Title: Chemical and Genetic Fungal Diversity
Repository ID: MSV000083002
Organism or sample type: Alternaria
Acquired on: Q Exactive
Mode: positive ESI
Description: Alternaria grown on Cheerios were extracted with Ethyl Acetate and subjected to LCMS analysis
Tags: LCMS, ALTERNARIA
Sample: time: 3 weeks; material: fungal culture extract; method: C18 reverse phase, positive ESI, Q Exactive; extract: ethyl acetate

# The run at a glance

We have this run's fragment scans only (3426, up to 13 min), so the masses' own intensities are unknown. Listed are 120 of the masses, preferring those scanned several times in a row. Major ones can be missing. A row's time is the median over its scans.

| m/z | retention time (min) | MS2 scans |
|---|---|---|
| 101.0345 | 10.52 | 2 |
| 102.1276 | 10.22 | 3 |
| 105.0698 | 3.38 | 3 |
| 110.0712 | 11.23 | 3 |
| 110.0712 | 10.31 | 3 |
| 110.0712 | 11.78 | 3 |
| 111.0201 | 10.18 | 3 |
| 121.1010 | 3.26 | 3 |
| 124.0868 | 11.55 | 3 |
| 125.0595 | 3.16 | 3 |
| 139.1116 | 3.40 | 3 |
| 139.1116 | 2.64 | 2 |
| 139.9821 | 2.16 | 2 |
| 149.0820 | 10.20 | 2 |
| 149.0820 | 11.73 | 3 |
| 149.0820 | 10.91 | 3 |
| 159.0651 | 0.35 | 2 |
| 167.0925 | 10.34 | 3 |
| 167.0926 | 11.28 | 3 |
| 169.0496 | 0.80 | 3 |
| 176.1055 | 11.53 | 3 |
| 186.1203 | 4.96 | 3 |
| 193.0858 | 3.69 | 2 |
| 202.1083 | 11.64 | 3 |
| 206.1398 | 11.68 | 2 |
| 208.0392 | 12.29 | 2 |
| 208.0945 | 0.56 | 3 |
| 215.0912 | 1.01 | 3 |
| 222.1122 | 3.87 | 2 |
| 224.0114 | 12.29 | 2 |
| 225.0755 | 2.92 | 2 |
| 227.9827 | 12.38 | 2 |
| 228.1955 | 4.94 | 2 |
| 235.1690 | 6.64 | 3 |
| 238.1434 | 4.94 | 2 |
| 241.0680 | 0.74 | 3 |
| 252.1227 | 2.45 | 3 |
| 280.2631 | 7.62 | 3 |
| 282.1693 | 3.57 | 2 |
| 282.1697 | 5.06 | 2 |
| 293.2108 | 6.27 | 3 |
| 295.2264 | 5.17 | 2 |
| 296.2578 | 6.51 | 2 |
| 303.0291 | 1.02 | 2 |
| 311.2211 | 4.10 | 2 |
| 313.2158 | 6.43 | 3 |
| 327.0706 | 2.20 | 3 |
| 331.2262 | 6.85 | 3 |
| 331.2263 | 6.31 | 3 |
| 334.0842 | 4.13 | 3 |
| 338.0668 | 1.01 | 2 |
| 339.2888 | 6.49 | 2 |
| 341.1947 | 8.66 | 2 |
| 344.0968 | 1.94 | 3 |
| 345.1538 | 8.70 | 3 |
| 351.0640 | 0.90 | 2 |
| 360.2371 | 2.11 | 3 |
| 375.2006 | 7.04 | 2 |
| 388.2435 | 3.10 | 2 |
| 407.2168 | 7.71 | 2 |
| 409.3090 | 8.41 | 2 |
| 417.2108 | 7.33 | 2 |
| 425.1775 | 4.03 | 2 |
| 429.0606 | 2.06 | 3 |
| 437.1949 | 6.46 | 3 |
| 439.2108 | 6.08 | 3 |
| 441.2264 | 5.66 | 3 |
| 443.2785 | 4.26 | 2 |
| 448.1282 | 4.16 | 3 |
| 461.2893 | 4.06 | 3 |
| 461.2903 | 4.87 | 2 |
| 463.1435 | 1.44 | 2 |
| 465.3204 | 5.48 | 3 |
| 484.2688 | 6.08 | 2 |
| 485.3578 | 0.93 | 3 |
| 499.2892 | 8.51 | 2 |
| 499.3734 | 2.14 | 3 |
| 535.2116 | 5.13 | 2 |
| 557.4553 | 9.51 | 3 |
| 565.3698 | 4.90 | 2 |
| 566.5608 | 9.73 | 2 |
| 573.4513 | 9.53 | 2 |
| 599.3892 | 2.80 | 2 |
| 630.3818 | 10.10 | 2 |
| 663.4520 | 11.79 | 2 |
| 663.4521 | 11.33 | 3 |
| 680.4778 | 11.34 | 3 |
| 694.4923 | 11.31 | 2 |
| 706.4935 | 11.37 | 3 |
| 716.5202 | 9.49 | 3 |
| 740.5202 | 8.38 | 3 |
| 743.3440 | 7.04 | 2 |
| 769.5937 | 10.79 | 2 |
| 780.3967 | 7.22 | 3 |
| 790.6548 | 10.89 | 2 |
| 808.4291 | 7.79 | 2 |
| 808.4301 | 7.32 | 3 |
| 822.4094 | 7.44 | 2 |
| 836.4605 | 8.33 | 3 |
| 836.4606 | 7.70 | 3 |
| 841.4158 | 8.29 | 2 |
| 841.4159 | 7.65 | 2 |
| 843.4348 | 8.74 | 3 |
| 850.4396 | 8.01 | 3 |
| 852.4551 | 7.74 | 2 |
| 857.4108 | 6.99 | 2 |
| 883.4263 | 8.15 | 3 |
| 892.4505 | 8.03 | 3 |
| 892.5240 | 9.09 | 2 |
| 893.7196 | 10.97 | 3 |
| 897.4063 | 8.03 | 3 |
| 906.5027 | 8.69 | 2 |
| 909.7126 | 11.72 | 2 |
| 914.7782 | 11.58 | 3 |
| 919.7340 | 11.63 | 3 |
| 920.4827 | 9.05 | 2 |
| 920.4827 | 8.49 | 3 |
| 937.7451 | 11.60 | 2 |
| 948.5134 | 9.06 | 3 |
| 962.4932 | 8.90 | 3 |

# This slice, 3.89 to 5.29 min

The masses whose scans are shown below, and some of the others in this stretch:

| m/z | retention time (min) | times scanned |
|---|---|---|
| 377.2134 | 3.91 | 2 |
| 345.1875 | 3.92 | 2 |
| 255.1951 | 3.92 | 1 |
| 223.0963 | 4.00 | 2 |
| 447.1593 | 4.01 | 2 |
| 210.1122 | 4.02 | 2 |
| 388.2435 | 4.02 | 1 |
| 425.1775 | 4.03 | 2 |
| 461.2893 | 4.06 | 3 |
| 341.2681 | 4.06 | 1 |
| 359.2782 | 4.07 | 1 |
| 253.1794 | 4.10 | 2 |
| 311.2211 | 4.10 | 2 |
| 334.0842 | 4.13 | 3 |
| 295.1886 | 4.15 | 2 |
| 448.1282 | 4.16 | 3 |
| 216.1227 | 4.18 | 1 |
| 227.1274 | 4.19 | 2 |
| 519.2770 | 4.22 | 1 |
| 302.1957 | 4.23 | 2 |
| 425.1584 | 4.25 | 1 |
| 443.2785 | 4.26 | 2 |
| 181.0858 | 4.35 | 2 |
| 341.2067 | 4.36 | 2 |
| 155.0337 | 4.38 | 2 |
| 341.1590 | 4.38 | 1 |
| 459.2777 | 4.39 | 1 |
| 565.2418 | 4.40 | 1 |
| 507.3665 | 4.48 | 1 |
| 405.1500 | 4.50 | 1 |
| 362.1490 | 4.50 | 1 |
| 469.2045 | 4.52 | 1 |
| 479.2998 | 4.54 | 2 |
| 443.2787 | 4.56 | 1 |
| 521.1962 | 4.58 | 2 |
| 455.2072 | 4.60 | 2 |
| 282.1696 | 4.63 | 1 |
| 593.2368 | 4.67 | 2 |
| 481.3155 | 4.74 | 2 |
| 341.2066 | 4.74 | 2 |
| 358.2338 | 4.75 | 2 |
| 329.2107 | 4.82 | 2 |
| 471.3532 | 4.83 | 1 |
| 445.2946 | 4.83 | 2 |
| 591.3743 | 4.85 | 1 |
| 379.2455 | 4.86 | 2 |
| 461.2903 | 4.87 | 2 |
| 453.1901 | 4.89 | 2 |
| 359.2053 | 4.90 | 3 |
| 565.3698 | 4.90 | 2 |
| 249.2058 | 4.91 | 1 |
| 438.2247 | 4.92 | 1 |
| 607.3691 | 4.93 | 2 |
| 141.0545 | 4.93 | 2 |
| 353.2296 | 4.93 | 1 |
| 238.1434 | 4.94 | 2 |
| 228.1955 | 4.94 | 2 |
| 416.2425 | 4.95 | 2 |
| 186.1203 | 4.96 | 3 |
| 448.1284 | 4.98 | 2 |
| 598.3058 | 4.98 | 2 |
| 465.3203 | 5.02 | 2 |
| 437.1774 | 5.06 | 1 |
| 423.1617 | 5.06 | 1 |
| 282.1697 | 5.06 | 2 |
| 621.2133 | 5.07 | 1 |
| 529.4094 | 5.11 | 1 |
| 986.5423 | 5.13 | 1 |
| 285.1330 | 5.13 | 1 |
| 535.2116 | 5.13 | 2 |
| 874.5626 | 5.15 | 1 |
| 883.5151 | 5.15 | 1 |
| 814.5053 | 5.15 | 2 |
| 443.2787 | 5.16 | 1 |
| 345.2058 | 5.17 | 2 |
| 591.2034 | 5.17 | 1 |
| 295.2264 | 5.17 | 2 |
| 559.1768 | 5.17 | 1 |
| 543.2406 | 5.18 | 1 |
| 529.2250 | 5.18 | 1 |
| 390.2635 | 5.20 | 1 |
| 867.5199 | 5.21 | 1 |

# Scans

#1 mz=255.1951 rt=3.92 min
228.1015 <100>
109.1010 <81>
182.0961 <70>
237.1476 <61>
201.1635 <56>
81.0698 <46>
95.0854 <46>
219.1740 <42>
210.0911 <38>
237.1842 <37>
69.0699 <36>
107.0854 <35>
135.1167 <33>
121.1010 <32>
Ion formula C15H27O3+; adduct and structure open.
Annotated peaks:
  69.0699: C5H9+ loss of C10H18O3
  81.0698: C6H9+ loss of C9H18O3
  95.0854: C7H11+ loss of C8H16O3
  107.0854: C8H11+ loss of C7H16O3
  109.1010: C8H13+ loss of C7H14O3
  121.1010: C9H13+ loss of C6H14O3
  135.1167: C10H15+ loss of C5H12O3
  201.1635: C15H21+ loss of 3 H2O
  219.1740: C15H23O+ loss of 2 H2O
  237.1842: C15H25O2+ loss of H2O

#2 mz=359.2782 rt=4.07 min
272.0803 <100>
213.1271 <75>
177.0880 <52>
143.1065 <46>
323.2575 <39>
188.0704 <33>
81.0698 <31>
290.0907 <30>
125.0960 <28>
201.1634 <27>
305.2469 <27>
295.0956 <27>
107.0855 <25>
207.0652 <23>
Neutral losses: 2 H2O to 323.2575, 3 H2O to 305.2469. Small ions: 143.1065 C8H15O2+, 125.0960 C8H13O+, 107.0855 C8H11+, 81.0698 C6H9+.

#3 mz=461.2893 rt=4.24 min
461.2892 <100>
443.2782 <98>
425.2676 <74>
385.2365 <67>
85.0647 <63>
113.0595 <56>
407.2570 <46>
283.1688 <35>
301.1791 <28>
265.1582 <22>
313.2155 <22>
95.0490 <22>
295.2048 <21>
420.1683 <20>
Ion formula C27H41O6+; adduct and structure open.
Annotated peaks:
  85.0647: C5H9O+
  95.0490: C6H7O+
  113.0595: C6H9O2+
  283.1688: C19H23O2+ loss of C8H18O4
  295.2048: C21H27O+ loss of C6H14O5
  301.1791: C19H25O3+ loss of C8H16O3
  313.2155: C21H29O2+ loss of C6H12O4
  385.2365: C24H33O4+ loss of C3H8O2
  407.2570: C27H35O3+ loss of 3 H2O
  425.2676: C27H37O4+ loss of 2 H2O
  443.2782: C27H39O5+ loss of H2O
  461.2892: precursor

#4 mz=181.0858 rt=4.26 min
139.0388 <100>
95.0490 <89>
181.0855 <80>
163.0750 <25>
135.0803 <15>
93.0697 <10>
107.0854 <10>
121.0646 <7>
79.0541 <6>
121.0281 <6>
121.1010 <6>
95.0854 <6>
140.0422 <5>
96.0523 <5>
Ion formula C10H13O3+; adduct and structure open.
Annotated peaks:
  79.0541: C6H7+ loss of C4H6O3
  93.0697: C7H9+ loss of C3H4O3
  95.0490: C6H7O+ loss of C4H6O2
  95.0854: C7H11+ loss of C3H2O3
  107.0854: C8H11+ loss of C2H2O3
  121.0281: C7H5O2+ loss of C3H8O
  121.0646: C8H9O+ loss of C2H4O2
  135.0803: C9H11O+ loss of CH2O2
  139.0388: C7H7O3+ loss of C3H6
  163.0750: C10H11O2+ loss of H2O
  181.0855: precursor

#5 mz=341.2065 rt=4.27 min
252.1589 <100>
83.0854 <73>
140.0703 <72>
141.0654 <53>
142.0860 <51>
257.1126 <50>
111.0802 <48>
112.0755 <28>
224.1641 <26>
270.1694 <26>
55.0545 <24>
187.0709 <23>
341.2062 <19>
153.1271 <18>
Formula only (level 4): ion C17H29N2O5+; adduct uncertain.
Annotated peaks:
  55.0545: C4H7+
  83.0854: C6H11+
  111.0802: C7H11O+
  112.0755: C6H10NO+
  140.0703: C7H10NO2+
  141.0654: C6H9N2O2+
  142.0860: C7H12NO2+ loss of C10H17NO3
  153.1271: C10H17O+ loss of C7H12N2O4
  187.0709: C7H11N2O4+ loss of C10H18O
  224.1641: C13H22NO2+ loss of C4H7NO3
  252.1589: C14H22NO3+ loss of C3H7NO2
  257.1126: C11H17N2O5+ loss of C6H12
  270.1694: C14H24NO4+ loss of C3H5NO
  341.2062: precursor

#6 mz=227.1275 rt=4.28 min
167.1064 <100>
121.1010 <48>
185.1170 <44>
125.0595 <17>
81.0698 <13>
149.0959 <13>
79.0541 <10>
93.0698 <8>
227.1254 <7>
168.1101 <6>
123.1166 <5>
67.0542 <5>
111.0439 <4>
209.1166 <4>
Ion formula C12H19O4+; adduct and structure open.
Annotated peaks:
  67.0542: C5H7+ loss of C7H12O4
  79.0541: C6H7+ loss of C6H12O4
  81.0698: C6H9+ loss of C6H10O4
  93.0698: C7H9+ loss of C5H10O4
  111.0439: C6H7O2+ loss of C6H12O2
  121.1010: C9H13+ loss of C3H6O4
  123.1166: C9H15+ loss of C3H4O4
  125.0595: C7H9O2+ loss of C5H10O2
  149.0959: C10H13O+ loss of C2H6O3
  167.1064: C10H15O2+ loss of C2H4O2
  185.1170: C10H17O3+ loss of C2H2O
  227.1254: precursor

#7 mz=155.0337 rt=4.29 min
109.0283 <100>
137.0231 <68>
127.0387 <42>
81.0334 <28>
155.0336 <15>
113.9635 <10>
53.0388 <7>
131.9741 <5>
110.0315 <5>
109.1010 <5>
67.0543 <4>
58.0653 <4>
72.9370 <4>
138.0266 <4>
Likely formula C7H6O4 ([M+H]+, ion C7H7O4+).
Annotated peaks:
  53.0388: C4H5+ loss of C3H2O4
  67.0543: C5H7+ loss of C2O4
  81.0334: C5H5O+ loss of C2H2O3
  109.0283: C6H5O2+ loss of CH2O2
  127.0387: C6H7O3+ loss of CO
  137.0231: C7H5O3+ loss of H2O
  155.0336: precursor

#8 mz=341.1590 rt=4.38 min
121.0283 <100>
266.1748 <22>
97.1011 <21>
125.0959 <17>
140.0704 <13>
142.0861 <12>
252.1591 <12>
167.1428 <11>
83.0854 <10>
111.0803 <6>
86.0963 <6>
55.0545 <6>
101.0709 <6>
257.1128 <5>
Tentative composition C17H25O7+.
Annotated peaks:
  55.0545: C4H7+
  83.0854: C6H11+
  97.1011: C7H13+
  111.0803: C7H11O+
  121.0283: C7H5O2+
  125.0959: C8H13O+
  167.1428: C11H19O+ loss of C6H6O6

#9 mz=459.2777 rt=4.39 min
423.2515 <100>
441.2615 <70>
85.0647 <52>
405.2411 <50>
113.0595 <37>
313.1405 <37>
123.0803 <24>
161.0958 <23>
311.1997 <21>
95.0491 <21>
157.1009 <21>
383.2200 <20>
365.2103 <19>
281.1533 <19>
Tentative composition C23H40NO8+. The selected precursor is its M+1 isotope peak.

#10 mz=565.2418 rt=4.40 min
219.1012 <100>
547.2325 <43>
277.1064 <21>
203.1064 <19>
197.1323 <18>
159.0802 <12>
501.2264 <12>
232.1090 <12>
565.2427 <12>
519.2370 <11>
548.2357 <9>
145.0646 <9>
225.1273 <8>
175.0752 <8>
Tentative composition C32H37O9+.
Annotated peaks:
  145.0646: C10H9O+
  159.0802: C11H11O+
  175.0752: C11H11O2+
  197.1323: C15H17+
  203.1064: C13H15O2+
  219.1012: C13H15O3+
  225.1273: C16H17O+
  232.1090: C14H16O3+•
  277.1064: C15H17O5+
  501.2264: C31H33O6+ loss of CH2O2 + H2O
  519.2370: C31H35O7+ loss of CH2O2
  547.2325: C32H35O8+ loss of H2O
  565.2427: precursor

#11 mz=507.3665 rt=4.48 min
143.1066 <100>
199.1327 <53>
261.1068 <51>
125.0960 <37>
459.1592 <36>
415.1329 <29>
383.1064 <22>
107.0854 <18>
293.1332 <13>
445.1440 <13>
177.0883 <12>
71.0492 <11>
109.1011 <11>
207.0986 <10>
Likely formula C30H50O6 ([M+H]+, ion C30H51O6+).
Annotated peaks:
  71.0492: C4H7O+
  107.0854: C8H11+
  109.1011: C8H13+
  125.0960: C8H13O+
  143.1066: C8H15O2+
  199.1327: C11H19O3+
Ranked candidates for C30H50O6 [M+H]+:
  CC(C)(O)C1CCC(C)(C2C(O)CC3(C)C4CC(O)C5C(C)(C)C(O)CCC56CC46CC(O)C23C)O1 0.21
  CC(C)(O)C1CCC(C)(C2C(O)CC3(C)C4CC(O)C5C(C)(C)C(O)C(O)CC56CC46CCC23C)O1 0.04
  other 0.75

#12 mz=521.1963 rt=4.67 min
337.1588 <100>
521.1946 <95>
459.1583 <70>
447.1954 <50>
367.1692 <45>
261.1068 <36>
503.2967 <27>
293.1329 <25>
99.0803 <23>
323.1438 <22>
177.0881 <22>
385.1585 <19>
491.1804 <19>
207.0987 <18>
Neutral losses: C2H2O3 to 447.1954. Small ions: 99.0803 C6H11O+.

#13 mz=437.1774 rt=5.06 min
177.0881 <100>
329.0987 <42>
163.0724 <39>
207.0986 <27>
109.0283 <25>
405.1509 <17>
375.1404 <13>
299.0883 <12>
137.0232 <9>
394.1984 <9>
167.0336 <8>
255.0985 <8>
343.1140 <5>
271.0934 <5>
Neutral losses: CH4O to 405.1509. Small ions: 109.0283 C6H5O2+.

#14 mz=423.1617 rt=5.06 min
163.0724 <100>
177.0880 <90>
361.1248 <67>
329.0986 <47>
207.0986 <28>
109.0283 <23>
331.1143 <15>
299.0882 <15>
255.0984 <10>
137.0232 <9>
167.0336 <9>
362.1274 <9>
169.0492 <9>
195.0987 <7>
Small ions: 169.0492 C8H9O4+, 109.0283 C6H5O2+. Candidate ion formulas, none certain: C19H28NaO9+ 0.49.

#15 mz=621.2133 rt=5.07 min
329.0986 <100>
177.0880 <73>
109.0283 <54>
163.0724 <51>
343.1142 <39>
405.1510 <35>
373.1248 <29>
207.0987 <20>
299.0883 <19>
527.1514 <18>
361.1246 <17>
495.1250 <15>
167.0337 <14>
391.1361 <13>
Small ions: 109.0283 C6H5O2+. Candidate ion formulas, none certain: C28H38NaO14+ 0.09.

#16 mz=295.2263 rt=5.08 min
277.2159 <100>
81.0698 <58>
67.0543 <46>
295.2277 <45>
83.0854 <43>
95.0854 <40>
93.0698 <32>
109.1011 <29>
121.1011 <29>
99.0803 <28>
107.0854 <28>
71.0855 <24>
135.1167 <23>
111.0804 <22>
Likely formula C18H30O3 ([M+H]+, ion C18H31O3+). Likely class: Fatty Acyls.
Annotated peaks:
  67.0543: C5H7+
  71.0855: C5H11+
  81.0698: C6H9+
  83.0854: C6H11+
  93.0698: C7H9+
  95.0854: C7H11+
  99.0803: C6H11O+ loss of C12H20O2
  107.0854: C8H11+ loss of C10H20O3
  109.1011: C8H13+ loss of C10H18O3
  111.0804: C7H11O+ loss of C11H20O2
  121.1011: C9H13+ loss of C9H18O3
  135.1167: C10H15+ loss of C8H16O3
  277.2159: C18H29O2+ loss of H2O
  295.2277: precursor

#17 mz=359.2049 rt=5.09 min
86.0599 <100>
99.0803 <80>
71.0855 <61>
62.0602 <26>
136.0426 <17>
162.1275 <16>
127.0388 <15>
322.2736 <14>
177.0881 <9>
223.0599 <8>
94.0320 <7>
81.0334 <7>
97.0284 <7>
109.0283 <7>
Tentative composition C18H31O7+. A better scan would help confirm this. Much of the strong signal is not assigned to this ion.

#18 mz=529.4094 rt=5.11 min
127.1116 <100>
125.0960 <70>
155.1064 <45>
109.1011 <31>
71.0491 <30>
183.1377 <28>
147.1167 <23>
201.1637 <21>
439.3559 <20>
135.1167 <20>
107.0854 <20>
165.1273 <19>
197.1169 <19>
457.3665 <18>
Likely formula C30H56O7 ([M+H]+, ion C30H57O7+). Likely class: Prenol lipids.
Annotated peaks:
  71.0491: C4H7O+
  107.0854: C8H11+
  109.1011: C8H13+
  125.0960: C8H13O+
  127.1116: C8H15O+
  135.1167: C10H15+
  147.1167: C11H15+
  155.1064: C9H15O2+
  165.1273: C11H17O+
  183.1377: C11H19O2+
  197.1169: C11H17O3+
  201.1637: C15H21+
  439.3559: C30H47O2+
  457.3665: C30H49O3+

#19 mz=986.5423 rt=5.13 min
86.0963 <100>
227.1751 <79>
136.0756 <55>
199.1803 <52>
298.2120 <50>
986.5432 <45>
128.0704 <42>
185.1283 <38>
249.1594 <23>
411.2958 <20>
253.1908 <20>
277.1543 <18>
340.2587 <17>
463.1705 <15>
Small ions: 136.0756 C8H10NO+, 128.0704 C6H10NO2+, 86.0963 C5H12N+. Commonly read as 136.0756 (tyrosine immonium), 86.0963 (leucine or isoleucine immonium), though other structures fit.

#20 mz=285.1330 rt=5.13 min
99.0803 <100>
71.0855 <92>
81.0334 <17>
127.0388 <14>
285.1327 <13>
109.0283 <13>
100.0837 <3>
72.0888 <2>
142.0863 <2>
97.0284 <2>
Tentative composition C14H21O6+.
Annotated peaks:
  71.0855: C5H11+
  81.0334: C5H5O+
  99.0803: C6H11O+ loss of C8H10O5
  109.0283: C6H5O2+ loss of C8H16O4
  127.0388: C6H7O3+ loss of C8H14O3
  285.1327: precursor
Ranked candidates for C14H20O6 [M+H]+:
  CC(=O)OC1COC2C1OC1OC3(CCCCC3)OC12 0.13
  other 0.87

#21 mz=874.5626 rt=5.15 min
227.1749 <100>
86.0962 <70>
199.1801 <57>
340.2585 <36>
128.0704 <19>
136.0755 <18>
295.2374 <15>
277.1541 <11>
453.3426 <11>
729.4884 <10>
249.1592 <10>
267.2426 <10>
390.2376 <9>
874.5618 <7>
Tentative composition C45H76N7O10+.
Annotated peaks:
  86.0962: C5H12N+
  128.0704: C6H10NO2+
  136.0755: C8H10NO+
  199.1801: C11H23N2O+
  227.1749: C12H23N2O2+
  249.1592: C14H21N2O2+
  267.2426: C16H31N2O+
  277.1541: C15H21N2O3+
  295.2374: C17H31N2O2+
  340.2585: C18H34N3O3+
  390.2376: C21H32N3O4+
  729.4884: C39H65N6O7+ loss of C6H11NO3
  874.5618: precursor

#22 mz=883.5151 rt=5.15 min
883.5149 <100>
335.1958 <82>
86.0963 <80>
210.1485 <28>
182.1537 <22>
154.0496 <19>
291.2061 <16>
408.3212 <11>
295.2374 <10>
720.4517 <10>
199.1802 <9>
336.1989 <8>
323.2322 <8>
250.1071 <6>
Small ions: 154.0496 C7H8NO3+, 86.0963 C5H12N+. Commonly read as 86.0963 (leucine or isoleucine immonium), though other structures fit.

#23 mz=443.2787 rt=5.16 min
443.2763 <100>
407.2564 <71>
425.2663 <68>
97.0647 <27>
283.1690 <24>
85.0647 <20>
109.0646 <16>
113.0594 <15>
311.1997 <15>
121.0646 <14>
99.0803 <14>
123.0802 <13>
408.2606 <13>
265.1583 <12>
Likely formula C27H38O5 ([M+H]+, ion C27H39O5+).
Annotated peaks:
  85.0647: C5H9O+
  97.0647: C6H9O+
  99.0803: C6H11O+
  109.0646: C7H9O+
  113.0594: C6H9O2+
  121.0646: C8H9O+
  123.0802: C8H11O+
  265.1583: C19H21O+ loss of C8H18O4
  283.1690: C19H23O2+ loss of C8H16O3
  311.1997: C21H27O2+ loss of C6H12O3
  407.2564: C27H35O3+ loss of 2 H2O
  443.2763: precursor
Ranked candidates for C27H38O5 [M+H]+:
  CC1CCC2(OC1)OC1CC3C4CC=C5CC(=O)CCC5(C)C4CC(=O)C3(C)C1(O)C2C 0.13
  other 0.87

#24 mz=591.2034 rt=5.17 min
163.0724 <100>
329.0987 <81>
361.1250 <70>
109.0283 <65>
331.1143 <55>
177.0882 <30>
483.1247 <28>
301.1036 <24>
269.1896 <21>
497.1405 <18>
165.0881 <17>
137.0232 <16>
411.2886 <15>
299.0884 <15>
Small ions: 109.0283 C6H5O2+.

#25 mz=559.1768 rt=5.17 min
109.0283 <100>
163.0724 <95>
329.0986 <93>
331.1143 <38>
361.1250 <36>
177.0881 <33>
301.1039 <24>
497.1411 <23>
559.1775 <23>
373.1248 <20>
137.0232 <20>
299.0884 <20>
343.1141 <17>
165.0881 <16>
Small ions: 109.0283 C6H5O2+. Candidate ion formulas, none certain: C26H32NaO12+ 0.15.

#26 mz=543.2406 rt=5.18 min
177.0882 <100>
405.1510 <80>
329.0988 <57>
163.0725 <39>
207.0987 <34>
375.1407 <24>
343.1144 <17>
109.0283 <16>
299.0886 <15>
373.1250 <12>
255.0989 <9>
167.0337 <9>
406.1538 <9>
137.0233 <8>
Small ions: 109.0283 C6H5O2+.

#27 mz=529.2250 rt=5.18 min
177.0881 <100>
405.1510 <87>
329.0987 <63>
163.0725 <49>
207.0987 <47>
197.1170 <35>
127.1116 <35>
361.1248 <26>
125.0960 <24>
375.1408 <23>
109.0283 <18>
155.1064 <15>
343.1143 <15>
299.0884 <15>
Small ions: 155.1064 C9H15O2+, 127.1116 C8H15O+, 125.0960 C8H13O+, 109.0283 C6H5O2+.

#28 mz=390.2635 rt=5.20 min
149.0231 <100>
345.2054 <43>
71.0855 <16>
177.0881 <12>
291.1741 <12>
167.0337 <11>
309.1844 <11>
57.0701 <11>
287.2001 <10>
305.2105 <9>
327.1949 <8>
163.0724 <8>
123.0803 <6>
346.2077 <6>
Likely formula C23H32O4 ([M+NH4]+, ion C23H36NO4+).
Annotated peaks:
  57.0701: C4H9+
  71.0855: C5H11+
  123.0803: C8H11O+
  149.0231: C8H5O3+
  167.0337: C8H7O4+
  287.2001: C19H27O2+ loss of C4H9NO2
  291.1741: C21H23O+
  305.2105: C19H29O3+ loss of C4H7NO
  309.1844: C21H25O2+
  327.1949: C21H27O3+
  345.2054: C21H29O4+ loss of C2H7N

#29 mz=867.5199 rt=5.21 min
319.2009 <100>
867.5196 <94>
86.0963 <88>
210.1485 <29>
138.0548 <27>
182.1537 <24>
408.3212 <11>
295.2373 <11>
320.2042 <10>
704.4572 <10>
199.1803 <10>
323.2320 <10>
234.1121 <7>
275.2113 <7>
Small ions: 138.0548 C7H8NO2+, 86.0963 C5H12N+. Commonly read as 86.0963 (leucine or isoleucine immonium), though other structures fit.

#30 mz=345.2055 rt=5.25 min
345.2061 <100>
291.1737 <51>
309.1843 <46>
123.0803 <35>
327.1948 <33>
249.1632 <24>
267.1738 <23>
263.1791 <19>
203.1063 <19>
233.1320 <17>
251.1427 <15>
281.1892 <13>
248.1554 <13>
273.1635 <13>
Ion formula C21H29O4+; adduct and structure open. Likely class: Steroids and steroid derivatives.
Annotated peaks:
  123.0803: C8H11O+
  203.1063: C13H15O2+ loss of C8H14O2
  233.1320: C18H17+
  248.1554: C19H20+•
  249.1632: C19H21+
  251.1427: C18H19O+
  263.1791: C20H23+
  267.1738: C19H23O+ loss of C2H6O3
  273.1635: C21H21+
  281.1892: C20H25O+ loss of CH2O2 + H2O
  291.1737: C21H23O+ loss of 3 H2O
  309.1843: C21H25O2+ loss of 2 H2O
  327.1948: C21H27O3+ loss of H2O
  345.2061: precursor

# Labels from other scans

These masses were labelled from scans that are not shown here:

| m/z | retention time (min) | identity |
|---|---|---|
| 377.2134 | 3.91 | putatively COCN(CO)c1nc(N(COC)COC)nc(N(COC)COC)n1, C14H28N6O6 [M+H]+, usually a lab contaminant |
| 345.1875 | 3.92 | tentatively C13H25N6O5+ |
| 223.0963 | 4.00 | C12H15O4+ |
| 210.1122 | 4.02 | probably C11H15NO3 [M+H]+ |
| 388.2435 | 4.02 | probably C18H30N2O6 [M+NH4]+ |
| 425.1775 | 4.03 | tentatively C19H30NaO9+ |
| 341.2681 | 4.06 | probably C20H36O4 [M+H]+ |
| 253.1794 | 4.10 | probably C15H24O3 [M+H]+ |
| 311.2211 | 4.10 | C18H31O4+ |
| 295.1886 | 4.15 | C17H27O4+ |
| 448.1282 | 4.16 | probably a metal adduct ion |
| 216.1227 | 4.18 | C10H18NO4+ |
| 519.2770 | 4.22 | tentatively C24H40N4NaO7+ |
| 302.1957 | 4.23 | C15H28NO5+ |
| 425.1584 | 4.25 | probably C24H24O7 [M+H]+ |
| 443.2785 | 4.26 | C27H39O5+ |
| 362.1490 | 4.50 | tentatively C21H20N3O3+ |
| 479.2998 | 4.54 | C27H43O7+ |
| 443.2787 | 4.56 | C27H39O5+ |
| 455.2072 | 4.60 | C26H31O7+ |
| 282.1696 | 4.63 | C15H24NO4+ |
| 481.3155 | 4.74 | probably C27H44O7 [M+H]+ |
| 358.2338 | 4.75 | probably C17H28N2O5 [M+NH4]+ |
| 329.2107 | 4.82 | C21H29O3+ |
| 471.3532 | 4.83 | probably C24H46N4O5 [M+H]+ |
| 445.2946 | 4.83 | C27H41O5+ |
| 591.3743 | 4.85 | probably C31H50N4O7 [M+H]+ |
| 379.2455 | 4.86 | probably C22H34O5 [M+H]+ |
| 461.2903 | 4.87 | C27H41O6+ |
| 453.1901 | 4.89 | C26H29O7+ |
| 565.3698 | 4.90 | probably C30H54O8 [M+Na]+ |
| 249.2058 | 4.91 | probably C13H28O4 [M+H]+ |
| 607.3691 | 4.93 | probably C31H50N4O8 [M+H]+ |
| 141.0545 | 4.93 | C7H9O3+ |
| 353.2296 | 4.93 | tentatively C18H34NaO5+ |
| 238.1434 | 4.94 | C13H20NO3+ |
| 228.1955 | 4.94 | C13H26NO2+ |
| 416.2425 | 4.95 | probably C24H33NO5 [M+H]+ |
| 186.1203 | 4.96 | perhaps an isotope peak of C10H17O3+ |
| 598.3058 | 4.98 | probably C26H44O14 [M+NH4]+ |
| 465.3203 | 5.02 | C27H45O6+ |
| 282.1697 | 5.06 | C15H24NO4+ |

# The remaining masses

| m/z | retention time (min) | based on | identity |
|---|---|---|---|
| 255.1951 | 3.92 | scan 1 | C15H27O3+ |
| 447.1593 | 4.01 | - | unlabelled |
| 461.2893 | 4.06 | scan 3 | C27H41O6+ |
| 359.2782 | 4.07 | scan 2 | unlabelled |
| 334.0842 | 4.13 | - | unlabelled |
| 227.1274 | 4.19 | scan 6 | C12H19O4+ |
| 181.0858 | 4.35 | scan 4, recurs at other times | C10H13O3+ (perhaps background, or a peak's tail) |
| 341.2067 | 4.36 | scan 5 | C17H29N2O5+ |
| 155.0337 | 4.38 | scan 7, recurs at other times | probably C7H6O4 [M+H]+ (perhaps background, or a peak's tail) |
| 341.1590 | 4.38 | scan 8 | tentatively C17H25O7+ |
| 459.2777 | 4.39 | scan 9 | perhaps an isotope peak of C23H40NO8+ |
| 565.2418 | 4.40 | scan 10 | tentatively C32H37O9+ |
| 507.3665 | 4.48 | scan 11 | probably C30H50O6 [M+H]+ |
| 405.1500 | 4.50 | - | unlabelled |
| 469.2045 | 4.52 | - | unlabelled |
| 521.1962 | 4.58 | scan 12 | unlabelled |
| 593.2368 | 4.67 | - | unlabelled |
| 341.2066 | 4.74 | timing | probably [M+H]+ of the molecule that gives 358.2338 (C17H28N2O5) |
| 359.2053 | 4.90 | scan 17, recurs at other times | tentatively C18H31O7+ (the spectrum may be mixed) (perhaps background, or a peak's tail) |
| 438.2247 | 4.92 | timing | probably [M+Na]+ of the molecule that gives 416.2425 (C24H33NO5) |
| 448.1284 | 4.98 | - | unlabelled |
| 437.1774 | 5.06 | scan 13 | unlabelled |
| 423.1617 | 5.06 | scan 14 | unlabelled |
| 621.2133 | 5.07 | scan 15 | unlabelled |
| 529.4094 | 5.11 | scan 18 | probably C30H56O7 [M+H]+ |
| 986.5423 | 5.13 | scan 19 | unlabelled |
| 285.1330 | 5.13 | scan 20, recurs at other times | tentatively C14H21O6+ (perhaps background, or a peak's tail) |
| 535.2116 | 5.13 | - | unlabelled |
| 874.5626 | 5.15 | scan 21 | tentatively C45H76N7O10+ |
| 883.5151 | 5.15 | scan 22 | unlabelled |
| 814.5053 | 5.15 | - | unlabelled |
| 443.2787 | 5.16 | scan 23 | probably C27H38O5 [M+H]+ |
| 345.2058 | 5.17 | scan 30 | C21H29O4+ |
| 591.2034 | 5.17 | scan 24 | unlabelled |
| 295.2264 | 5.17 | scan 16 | probably C18H30O3 [M+H]+ |
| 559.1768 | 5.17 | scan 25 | unlabelled |
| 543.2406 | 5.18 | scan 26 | unlabelled |
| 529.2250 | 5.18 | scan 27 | unlabelled |
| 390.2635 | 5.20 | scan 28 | probably C23H32O4 [M+NH4]+ |
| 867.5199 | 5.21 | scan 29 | unlabelled |

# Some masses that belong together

- At 4.75 min, 2 masses probably come from one molecule, C17H28N2O5: 358.2338 [M+NH4]+ and 341.2066 [M+H]+.
- At 4.95 min, 2 masses probably come from one molecule, C24H33NO5: 416.2425 [M+H]+ and 438.2247 [M+Na]+.